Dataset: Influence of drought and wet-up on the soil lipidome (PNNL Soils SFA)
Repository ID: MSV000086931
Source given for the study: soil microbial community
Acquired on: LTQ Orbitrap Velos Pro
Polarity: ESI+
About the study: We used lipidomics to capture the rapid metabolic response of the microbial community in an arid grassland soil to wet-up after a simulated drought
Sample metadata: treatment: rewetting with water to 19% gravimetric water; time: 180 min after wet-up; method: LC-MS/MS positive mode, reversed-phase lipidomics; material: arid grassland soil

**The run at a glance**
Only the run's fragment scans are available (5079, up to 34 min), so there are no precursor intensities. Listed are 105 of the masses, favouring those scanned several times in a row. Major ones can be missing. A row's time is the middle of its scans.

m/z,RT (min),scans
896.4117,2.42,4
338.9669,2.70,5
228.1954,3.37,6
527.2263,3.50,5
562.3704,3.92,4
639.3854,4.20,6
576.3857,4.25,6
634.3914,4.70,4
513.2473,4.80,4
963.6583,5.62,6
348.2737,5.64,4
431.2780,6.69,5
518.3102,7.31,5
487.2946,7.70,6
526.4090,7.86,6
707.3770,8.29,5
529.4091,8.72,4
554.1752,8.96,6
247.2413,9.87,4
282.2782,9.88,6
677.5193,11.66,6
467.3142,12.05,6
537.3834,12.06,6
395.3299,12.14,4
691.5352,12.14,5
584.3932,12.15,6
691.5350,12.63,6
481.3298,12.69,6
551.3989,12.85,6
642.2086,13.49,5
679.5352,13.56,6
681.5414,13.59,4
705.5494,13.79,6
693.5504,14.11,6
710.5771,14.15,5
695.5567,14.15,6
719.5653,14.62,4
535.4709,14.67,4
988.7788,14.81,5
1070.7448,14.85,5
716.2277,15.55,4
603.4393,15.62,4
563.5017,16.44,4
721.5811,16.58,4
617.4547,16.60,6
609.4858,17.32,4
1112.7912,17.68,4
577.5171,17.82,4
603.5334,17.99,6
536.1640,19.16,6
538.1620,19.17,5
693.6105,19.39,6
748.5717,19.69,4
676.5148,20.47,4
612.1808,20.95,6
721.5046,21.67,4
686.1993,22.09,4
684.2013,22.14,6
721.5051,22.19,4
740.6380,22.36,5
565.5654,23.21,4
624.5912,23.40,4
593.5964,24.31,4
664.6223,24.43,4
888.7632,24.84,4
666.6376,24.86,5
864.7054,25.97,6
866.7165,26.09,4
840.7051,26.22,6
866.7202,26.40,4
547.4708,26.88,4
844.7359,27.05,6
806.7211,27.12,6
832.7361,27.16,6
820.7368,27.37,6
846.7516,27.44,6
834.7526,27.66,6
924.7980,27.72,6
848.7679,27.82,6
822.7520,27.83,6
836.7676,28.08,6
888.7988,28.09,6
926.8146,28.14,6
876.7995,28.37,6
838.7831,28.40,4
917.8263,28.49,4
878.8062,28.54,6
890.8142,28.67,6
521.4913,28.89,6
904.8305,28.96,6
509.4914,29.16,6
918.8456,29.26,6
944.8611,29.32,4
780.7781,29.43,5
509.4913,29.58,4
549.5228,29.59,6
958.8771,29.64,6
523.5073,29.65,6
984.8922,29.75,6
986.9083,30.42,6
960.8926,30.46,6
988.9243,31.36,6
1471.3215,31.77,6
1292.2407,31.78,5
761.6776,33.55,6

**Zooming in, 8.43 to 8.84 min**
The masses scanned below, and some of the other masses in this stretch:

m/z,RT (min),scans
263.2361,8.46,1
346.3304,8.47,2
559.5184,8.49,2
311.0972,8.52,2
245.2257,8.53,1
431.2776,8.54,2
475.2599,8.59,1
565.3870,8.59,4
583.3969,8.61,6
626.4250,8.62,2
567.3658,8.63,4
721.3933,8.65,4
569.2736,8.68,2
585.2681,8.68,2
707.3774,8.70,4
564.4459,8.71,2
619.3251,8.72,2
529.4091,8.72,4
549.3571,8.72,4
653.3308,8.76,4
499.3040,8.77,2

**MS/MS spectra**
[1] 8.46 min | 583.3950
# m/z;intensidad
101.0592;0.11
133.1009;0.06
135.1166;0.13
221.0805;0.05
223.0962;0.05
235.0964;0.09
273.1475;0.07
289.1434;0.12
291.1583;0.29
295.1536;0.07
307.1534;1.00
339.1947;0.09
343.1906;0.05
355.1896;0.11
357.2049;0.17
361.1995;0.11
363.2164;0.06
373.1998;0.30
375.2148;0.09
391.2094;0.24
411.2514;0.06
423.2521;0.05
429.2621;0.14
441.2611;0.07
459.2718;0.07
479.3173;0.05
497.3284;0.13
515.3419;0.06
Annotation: Likely formula C36H54O6 ([M+H]+, ion C36H55O6+). (p = 0.88).
Assigned peaks:
- 459.2718 C27H39O6+ (C9H16 lost)
- 441.2611 C27H37O5+ (C9H18O lost)
- 429.2621 C26H37O5+ (C10H18O lost)
- 423.2521 C27H35O4+ (C9H20O2 lost)
- 411.2514 C26H35O4+ (C10H20O2 lost)
- 391.2094 C22H31O6+ (C14H24 lost)
- 375.2148 C22H31O5+
- 373.1998 C22H29O5+
- 363.2164 C21H31O5+
- 361.1995 C21H29O5+
- 357.2049 C22H29O4+
- 355.1896 C22H27O4+
- 343.1906 C21H27O4+
- 339.1947 C22H27O3+
- 307.1534 C17H23O5+
- 295.1536 C16H23O5+
- 291.1583 C17H23O4+
- 289.1434 C17H21O4+
- 273.1475 C17H21O3+
- 235.0964 C13H15O4+
- 223.0962 C12H15O4+
- 221.0805 C12H13O4+
- 135.1166 C10H15+
- 133.1009 C10H13+
- 101.0592 C5H9O2+

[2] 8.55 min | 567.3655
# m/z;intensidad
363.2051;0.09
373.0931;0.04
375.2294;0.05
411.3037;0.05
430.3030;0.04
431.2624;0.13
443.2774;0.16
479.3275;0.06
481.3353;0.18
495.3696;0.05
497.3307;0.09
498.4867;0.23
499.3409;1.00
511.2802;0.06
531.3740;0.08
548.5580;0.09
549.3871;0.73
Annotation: Best ion formula, uncertain: C35H51O6+. A better scan would help confirm this.

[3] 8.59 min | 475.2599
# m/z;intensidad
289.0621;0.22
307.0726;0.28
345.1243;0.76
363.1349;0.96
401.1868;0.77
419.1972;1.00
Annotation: Precursor loses C4H8 to 419.1972. Ranked ion formulas (unconfirmed): C27H40O5P+, score 0.41.

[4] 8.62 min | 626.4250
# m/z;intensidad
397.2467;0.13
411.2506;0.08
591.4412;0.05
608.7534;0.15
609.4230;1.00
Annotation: The ion is C34H60NO9+. (p = 0.95). Class: Macrolides and analogues. A better scan would help confirm this.
Assigned peaks:
- 609.4230 C34H59NO8+•

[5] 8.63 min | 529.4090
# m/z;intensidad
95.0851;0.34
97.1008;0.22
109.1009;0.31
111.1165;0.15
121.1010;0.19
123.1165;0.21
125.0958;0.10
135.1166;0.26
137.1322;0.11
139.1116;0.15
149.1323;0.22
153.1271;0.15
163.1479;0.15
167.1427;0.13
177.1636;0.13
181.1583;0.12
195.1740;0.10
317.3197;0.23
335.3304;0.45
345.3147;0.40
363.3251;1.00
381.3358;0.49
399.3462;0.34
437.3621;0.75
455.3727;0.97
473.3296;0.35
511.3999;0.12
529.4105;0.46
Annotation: Best ion formula, uncertain: C30H57O7+. (p = 0.56).
Assigned peaks:
- 529.4105 C30H57O7+ precursor
- 511.3999 C30H55O6+ (H2O lost)
- 455.3727 C27H51O5+ (C3H6O2 lost)
- 437.3621 C27H49O4+ (C3H8O3 lost)
- 399.3462 C24H47O4+ (C6H10O3 lost)
- 381.3358 C24H45O3+ (C6H12O4 lost)
- 363.3251 C24H43O2+ (C6H14O5 lost)
- 335.3304 C23H43O+ (C7H14O6 lost)
- 317.3197 C23H41+
- 195.1740 C13H23O+
- 181.1583 C12H21O+
- 177.1636 C13H21+
- 167.1427 C11H19O+
- 163.1479 C12H19+
- 153.1271 C10H17O+
- 149.1323 C11H17+
- 139.1116 C9H15O+
- 137.1322 C10H17+
- 135.1166 C10H15+
- 125.0958 C8H13O+
- 123.1165 C9H15+
- 121.1010 C9H13+
- 111.1165 C8H15+
- 109.1009 C8H13+
- 97.1008 C7H13+
- 95.0851 C7H11+

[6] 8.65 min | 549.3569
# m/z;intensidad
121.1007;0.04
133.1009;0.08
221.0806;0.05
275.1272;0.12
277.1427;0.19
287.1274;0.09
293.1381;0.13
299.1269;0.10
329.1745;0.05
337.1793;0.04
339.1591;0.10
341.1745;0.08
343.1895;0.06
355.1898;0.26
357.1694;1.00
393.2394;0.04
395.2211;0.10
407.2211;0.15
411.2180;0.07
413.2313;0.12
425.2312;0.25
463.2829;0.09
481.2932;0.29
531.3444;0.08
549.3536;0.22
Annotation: Best ion formula, uncertain: C36H45N4O+. A better scan would help confirm this. (p = 0.65).
Assigned peaks:
- 549.3536 C36H45N4O+ precursor
- 481.2932 C31H37N4O+ (C5H8 lost)
- 463.2829 C31H35N4+ (C5H10O lost)
- 425.2312 C27H29N4O+ (C9H16 lost)
- 413.2313 C26H29N4O+ (C10H16 lost)
- 411.2180 C26H27N4O+ (C10H18 lost)
- 407.2211 C27H27N4+ (C9H18O lost)
- 395.2211 C26H27N4+ (C10H18O lost)
- 357.1694 C22H21N4O+ (C14H24 lost)
- 355.1898 C23H23N4+ (C13H22O lost)
- 343.1895 C22H23N4+
- 341.1745 C22H21N4+
- 339.1591 C22H19N4+
- 329.1745 C21H21N4+
- 293.1381 C17H17N4O+
- 287.1274 C18H15N4+
- 133.1009 C10H13+
- 121.1007 C9H13+

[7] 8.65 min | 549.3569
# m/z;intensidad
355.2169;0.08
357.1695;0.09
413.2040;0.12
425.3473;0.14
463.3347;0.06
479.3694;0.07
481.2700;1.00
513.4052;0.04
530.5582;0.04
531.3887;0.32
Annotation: Best ion formula, uncertain: C36H45N4O+. A better scan would help confirm this. Some main peaks are unassigned, so the spectrum may be mixed.

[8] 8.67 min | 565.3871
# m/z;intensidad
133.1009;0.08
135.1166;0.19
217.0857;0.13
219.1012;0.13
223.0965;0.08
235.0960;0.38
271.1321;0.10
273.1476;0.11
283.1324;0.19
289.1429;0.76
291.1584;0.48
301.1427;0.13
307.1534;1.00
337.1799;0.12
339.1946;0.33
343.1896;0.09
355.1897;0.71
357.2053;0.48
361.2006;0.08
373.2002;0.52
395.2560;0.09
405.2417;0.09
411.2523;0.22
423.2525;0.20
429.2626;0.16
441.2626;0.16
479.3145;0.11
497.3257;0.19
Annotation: Best ion formula, uncertain: C36H53O5+. (p = 0.88). Class: Prenol lipids.
Assigned peaks:
- 497.3257 C31H45O5+ (C5H8 lost)
- 479.3145 C31H43O4+ (C5H10O lost)
- 441.2626 C27H37O5+ (C9H16 lost)
- 429.2626 C26H37O5+ (C10H16 lost)
- 423.2525 C27H35O4+ (C9H18O lost)
- 411.2523 C26H35O4+ (C10H18O lost)
- 405.2417 C27H33O3+ (C9H20O2 lost)
- 395.2560 C26H35O3+ (C10H18O2 lost)
- 373.2002 C22H29O5+ (C14H24 lost)
- 361.2006 C21H29O5+
- 357.2053 C22H29O4+
- 355.1897 C22H27O4+
- 343.1896 C21H27O4+
- 339.1946 C22H27O3+
- 337.1799 C22H25O3+
- 307.1534 C17H23O5+
- 301.1427 C18H21O4+
- 291.1584 C17H23O4+
- 289.1429 C17H21O4+
- 283.1324 C18H19O3+
- 273.1476 C17H21O3+
- 271.1321 C17H19O3+
- 235.0960 C13H15O4+
- 223.0965 C12H15O4+
- 219.1012 C13H15O3+
- 217.0857 C13H13O3+
- 135.1166 C10H15+
- 133.1009 C10H13+

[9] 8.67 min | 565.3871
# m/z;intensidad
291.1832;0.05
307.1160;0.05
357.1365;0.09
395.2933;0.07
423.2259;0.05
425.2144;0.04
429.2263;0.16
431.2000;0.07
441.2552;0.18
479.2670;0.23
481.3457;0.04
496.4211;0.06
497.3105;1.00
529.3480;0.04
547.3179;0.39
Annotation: Best ion formula, uncertain: C36H53O5+. A better scan would help confirm this. Some main peaks are unassigned, so the spectrum may be mixed.

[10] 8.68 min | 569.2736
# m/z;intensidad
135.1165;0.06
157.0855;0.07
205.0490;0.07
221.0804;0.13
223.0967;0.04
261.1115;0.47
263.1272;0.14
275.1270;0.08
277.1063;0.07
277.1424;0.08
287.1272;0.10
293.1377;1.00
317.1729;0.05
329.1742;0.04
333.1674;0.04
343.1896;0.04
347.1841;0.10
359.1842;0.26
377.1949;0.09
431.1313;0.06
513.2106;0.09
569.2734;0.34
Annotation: Ranked ion formulas (unconfirmed): C32H41O9+, score 0.73. If right, neutral C32H40O9, [M+H]+. If C32H41O9+: fragment formulas: 513.2106 C28H33O9+, 431.1313 C22H23O9+, 377.1949 C21H29O6+, 359.1842 C21H27O5+, 347.1841 C20H27O5+, 343.1896 C21H27O4+, 329.1742 C20H25O4+, 317.1729 C19H25O4+, 293.1377 C16H21O5+, 287.1272 C17H19O4+, 277.1424 C16H21O4+, 277.1063 C15H17O5+, 275.1270 C16H19O4+, 263.1272 C15H19O4+, 261.1115 C15H17O4+, 223.0967 C12H15O4+, 221.0804 C12H13O4+, 205.0490 C11H9O4+, 157.0855 C8H13O3+, 135.1165 C10H15+.

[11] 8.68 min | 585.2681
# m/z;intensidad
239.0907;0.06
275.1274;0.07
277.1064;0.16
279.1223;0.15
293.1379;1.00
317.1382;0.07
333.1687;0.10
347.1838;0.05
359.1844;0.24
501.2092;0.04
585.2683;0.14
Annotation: Possibly a dimer of the ion at 293.1379. Ranked ion formulas (unconfirmed): C32H41O10+, score 0.81. If C32H41O10+: peaks explained: 501.2092 C27H33O9+, 359.1844 C21H27O5+, 347.1838 C20H27O5+, 333.1687 C19H25O5+, 317.1382 C18H21O5+, 293.1379 C16H21O5+, 279.1223 C15H19O5+, 277.1064 C15H17O5+, 275.1274 C16H19O4+, 239.0907 C12H15O5+.

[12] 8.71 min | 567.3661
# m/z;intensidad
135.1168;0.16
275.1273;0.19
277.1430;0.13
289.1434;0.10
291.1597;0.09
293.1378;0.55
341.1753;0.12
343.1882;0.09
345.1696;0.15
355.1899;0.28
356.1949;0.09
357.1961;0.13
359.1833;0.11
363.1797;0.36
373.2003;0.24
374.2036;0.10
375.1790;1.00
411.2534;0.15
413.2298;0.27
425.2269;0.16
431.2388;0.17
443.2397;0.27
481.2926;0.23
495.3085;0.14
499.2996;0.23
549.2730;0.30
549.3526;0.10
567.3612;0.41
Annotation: Likely formula C35H50O6 ([M+H]+, ion C35H51O6+). (p = 0.85).
Assigned peaks:
- 567.3612 C35H51O6+ precursor
- 495.3085 C31H43O5+ (C4H8O lost)
- 481.2926 C30H41O5+ (C5H10O lost)
- 413.2298 C25H33O5+ (C10H18O lost)
- 411.2534 C26H35O4+ (C9H16O2 lost)
- 375.1790 C21H27O6+ (C14H24 lost)
- 373.2003 C22H29O5+ (C13H22O lost)
- 363.1797 C20H27O6+
- 359.1833 C21H27O5+
- 355.1899 C22H27O4+
- 345.1696 C20H25O5+
- 343.1882 C21H27O4+
- 341.1753 C21H25O4+
- 293.1378 C16H21O5+
- 289.1434 C17H21O4+
- 277.1430 C16H21O4+
- 275.1273 C16H19O4+
- 135.1168 C10H15+

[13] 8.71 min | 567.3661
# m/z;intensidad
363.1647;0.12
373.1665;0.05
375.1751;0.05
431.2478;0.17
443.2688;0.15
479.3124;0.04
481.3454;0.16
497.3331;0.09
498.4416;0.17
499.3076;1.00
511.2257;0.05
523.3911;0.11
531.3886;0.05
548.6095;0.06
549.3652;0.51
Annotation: Best ion formula, uncertain: C35H51O6+. A better scan would help confirm this. Some main peaks are unassigned, so the spectrum may be mixed.

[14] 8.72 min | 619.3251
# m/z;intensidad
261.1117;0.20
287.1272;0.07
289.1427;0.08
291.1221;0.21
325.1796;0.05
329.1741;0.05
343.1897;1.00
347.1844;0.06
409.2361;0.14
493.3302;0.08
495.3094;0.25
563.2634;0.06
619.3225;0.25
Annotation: Ranked ion formulas (unconfirmed): C37H47O8+, score 0.66. If right, neutral C37H46O8, [M+H]+. If C37H47O8+: fragment formulas: 563.2634 C33H39O8+, 495.3094 C31H43O5+, 409.2361 C26H33O4+, 347.1844 C20H27O5+, 343.1897 C21H27O4+, 329.1741 C20H25O4+, 325.1796 C21H25O3+, 291.1221 C16H19O5+, 289.1427 C17H21O4+, 287.1272 C17H19O4+, 261.1117 C15H17O4+.

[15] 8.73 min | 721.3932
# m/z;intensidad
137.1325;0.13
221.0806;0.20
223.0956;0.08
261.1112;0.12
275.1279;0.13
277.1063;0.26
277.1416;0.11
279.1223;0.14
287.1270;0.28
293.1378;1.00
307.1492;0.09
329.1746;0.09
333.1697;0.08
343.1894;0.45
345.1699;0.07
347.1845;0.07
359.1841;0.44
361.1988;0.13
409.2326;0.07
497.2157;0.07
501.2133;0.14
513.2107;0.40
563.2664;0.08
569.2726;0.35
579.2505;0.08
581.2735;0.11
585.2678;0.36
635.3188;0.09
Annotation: Best ion formula, uncertain: C43H53N4O6+. A better scan would help confirm this. (p = 0.72).
Assigned peaks:
- 635.3188 C38H43N4O5+ (C5H10O lost)
- 585.2678 C33H37N4O6+ (C10H16 lost)
- 581.2735 C34H37N4O5+ (C9H16O lost)
- 569.2726 C33H37N4O5+ (C10H16O lost)
- 513.2107 C29H29N4O5+
- 497.2157 C29H29N4O4+
- 409.2326 C21H33N2O6+
- 359.1841 C21H27O5+
- 343.1894 C21H27O4+
- 287.1270 C17H19O4+
- 277.1063 C15H17O5+
- 261.1112 C15H17O4+
- 223.0956 C12H15O4+
- 137.1325 C10H17+

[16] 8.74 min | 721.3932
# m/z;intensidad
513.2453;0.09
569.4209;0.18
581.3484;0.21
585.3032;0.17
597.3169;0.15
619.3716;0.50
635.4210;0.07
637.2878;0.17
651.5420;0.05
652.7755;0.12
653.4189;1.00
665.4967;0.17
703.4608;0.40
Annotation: Best ion formula, uncertain: C43H53N4O6+. A better scan would help confirm this. Some main peaks are unassigned, so the spectrum may be mixed.

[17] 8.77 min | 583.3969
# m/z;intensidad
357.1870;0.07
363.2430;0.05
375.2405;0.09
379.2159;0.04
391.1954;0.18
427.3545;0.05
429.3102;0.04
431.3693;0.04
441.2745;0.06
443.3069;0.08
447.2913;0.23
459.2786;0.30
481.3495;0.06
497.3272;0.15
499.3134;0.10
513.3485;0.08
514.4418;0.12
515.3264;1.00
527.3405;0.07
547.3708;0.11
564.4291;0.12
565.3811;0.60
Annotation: The ion is C36H55O6+. A better scan would help confirm this. Some main peaks are unassigned, so the spectrum may be mixed.

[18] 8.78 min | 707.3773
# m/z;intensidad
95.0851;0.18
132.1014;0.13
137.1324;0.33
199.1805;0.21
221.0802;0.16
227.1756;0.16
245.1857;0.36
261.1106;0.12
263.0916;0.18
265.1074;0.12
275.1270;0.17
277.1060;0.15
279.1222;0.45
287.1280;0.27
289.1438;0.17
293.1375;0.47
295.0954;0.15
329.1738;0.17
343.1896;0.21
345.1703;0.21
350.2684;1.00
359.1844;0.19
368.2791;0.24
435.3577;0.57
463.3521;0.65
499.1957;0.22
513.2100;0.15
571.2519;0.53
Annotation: By mass alone: 137.1324 C10H17+, 132.1014 C6H14NO2+, 95.0851 C7H11+. Ranked ion formulas (unconfirmed): C42H51N4O6+, score 0.16.

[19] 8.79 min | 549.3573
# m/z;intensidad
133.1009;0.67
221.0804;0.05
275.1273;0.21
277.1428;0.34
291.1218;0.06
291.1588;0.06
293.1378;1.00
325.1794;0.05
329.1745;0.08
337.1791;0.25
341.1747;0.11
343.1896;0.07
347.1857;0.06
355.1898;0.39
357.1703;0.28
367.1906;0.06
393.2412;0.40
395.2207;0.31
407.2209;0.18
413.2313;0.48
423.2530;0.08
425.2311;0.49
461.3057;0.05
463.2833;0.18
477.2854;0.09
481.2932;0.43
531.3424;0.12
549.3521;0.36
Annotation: Best ion formula, uncertain: C36H45N4O+. A better scan would help confirm this. (p = 0.77).
Assigned peaks:
- 549.3521 C36H45N4O+ precursor
- 481.2932 C31H37N4O+ (C5H8 lost)
- 463.2833 C31H35N4+ (C5H10O lost)
- 425.2311 C27H29N4O+ (C9H16 lost)
- 423.2530 C28H31N4+ (C8H14O lost)
- 413.2313 C26H29N4O+ (C10H16 lost)
- 407.2209 C27H27N4+ (C9H18O lost)
- 395.2207 C26H27N4+ (C10H18O lost)
- 367.1906 C24H23N4+ (C12H22O lost)
- 357.1703 C22H21N4O+ (C14H24 lost)
- 355.1898 C23H23N4+ (C13H22O lost)
- 347.1857 C21H23N4O+
- 343.1896 C22H23N4+
- 341.1747 C22H21N4+
- 329.1745 C21H21N4+
- 293.1378 C17H17N4O+
- 291.1588 C18H19N4+
- 275.1273 C17H15N4+
- 133.1009 C10H13+

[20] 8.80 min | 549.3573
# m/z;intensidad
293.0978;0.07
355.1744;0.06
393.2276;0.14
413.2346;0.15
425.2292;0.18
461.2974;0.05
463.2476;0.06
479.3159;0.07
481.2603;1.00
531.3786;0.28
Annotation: Best ion formula, uncertain: C36H45N4O+. A better scan would help confirm this. Some main peaks are unassigned, so the spectrum may be mixed.

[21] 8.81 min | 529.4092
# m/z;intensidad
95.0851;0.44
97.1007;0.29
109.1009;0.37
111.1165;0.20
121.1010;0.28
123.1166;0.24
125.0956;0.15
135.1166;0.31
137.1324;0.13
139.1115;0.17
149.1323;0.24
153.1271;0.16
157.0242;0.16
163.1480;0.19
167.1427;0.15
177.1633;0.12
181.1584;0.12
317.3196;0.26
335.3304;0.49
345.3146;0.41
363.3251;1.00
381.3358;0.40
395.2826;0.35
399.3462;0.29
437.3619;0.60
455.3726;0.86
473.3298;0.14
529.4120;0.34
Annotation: Best ion formula, uncertain: C30H57O7+. (p = 0.56).
Assigned peaks:
- 529.4120 C30H57O7+ precursor
- 455.3726 C27H51O5+ (C3H6O2 lost)
- 437.3619 C27H49O4+ (C3H8O3 lost)
- 399.3462 C24H47O4+ (C6H10O3 lost)
- 381.3358 C24H45O3+ (C6H12O4 lost)
- 363.3251 C24H43O2+ (C6H14O5 lost)
- 335.3304 C23H43O+ (C7H14O6 lost)
- 317.3196 C23H41+
- 181.1584 C12H21O+
- 177.1633 C13H21+
- 167.1427 C11H19O+
- 163.1480 C12H19+
- 153.1271 C10H17O+
- 149.1323 C11H17+
- 139.1115 C9H15O+
- 137.1324 C10H17+
- 135.1166 C10H15+
- 125.0956 C8H13O+
- 123.1166 C9H15+
- 121.1010 C9H13+
- 111.1165 C8H15+
- 109.1009 C8H13+
- 97.1007 C7H13+
- 95.0851 C7H11+

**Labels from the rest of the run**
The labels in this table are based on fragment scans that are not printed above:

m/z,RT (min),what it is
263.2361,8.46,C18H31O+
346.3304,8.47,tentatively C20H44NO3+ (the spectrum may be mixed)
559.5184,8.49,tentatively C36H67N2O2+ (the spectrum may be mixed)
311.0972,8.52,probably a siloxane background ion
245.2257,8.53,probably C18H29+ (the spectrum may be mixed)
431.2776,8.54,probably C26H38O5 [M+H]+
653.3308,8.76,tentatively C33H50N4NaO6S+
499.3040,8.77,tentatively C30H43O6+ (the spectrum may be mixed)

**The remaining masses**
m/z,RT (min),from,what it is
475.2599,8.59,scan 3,no label
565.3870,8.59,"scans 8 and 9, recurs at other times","tentatively C36H53O5+ (perhaps background, or a peak's tail)"
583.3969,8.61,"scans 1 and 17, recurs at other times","probably C36H54O6 [M+H]+ (perhaps background, or a peak's tail)"
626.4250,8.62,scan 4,probably C34H60NO9+
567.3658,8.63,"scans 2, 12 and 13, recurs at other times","probably C35H50O6 [M+H]+ (perhaps background, or a peak's tail)"
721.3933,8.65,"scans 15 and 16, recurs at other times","tentatively C43H53N4O6+ (perhaps background, or a peak's tail)"
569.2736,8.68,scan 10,no label
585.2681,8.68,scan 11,no label
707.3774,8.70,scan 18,no label
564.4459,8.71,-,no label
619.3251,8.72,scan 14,no label
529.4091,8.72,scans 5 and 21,tentatively C30H57O7+
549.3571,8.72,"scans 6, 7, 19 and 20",tentatively C36H45N4O+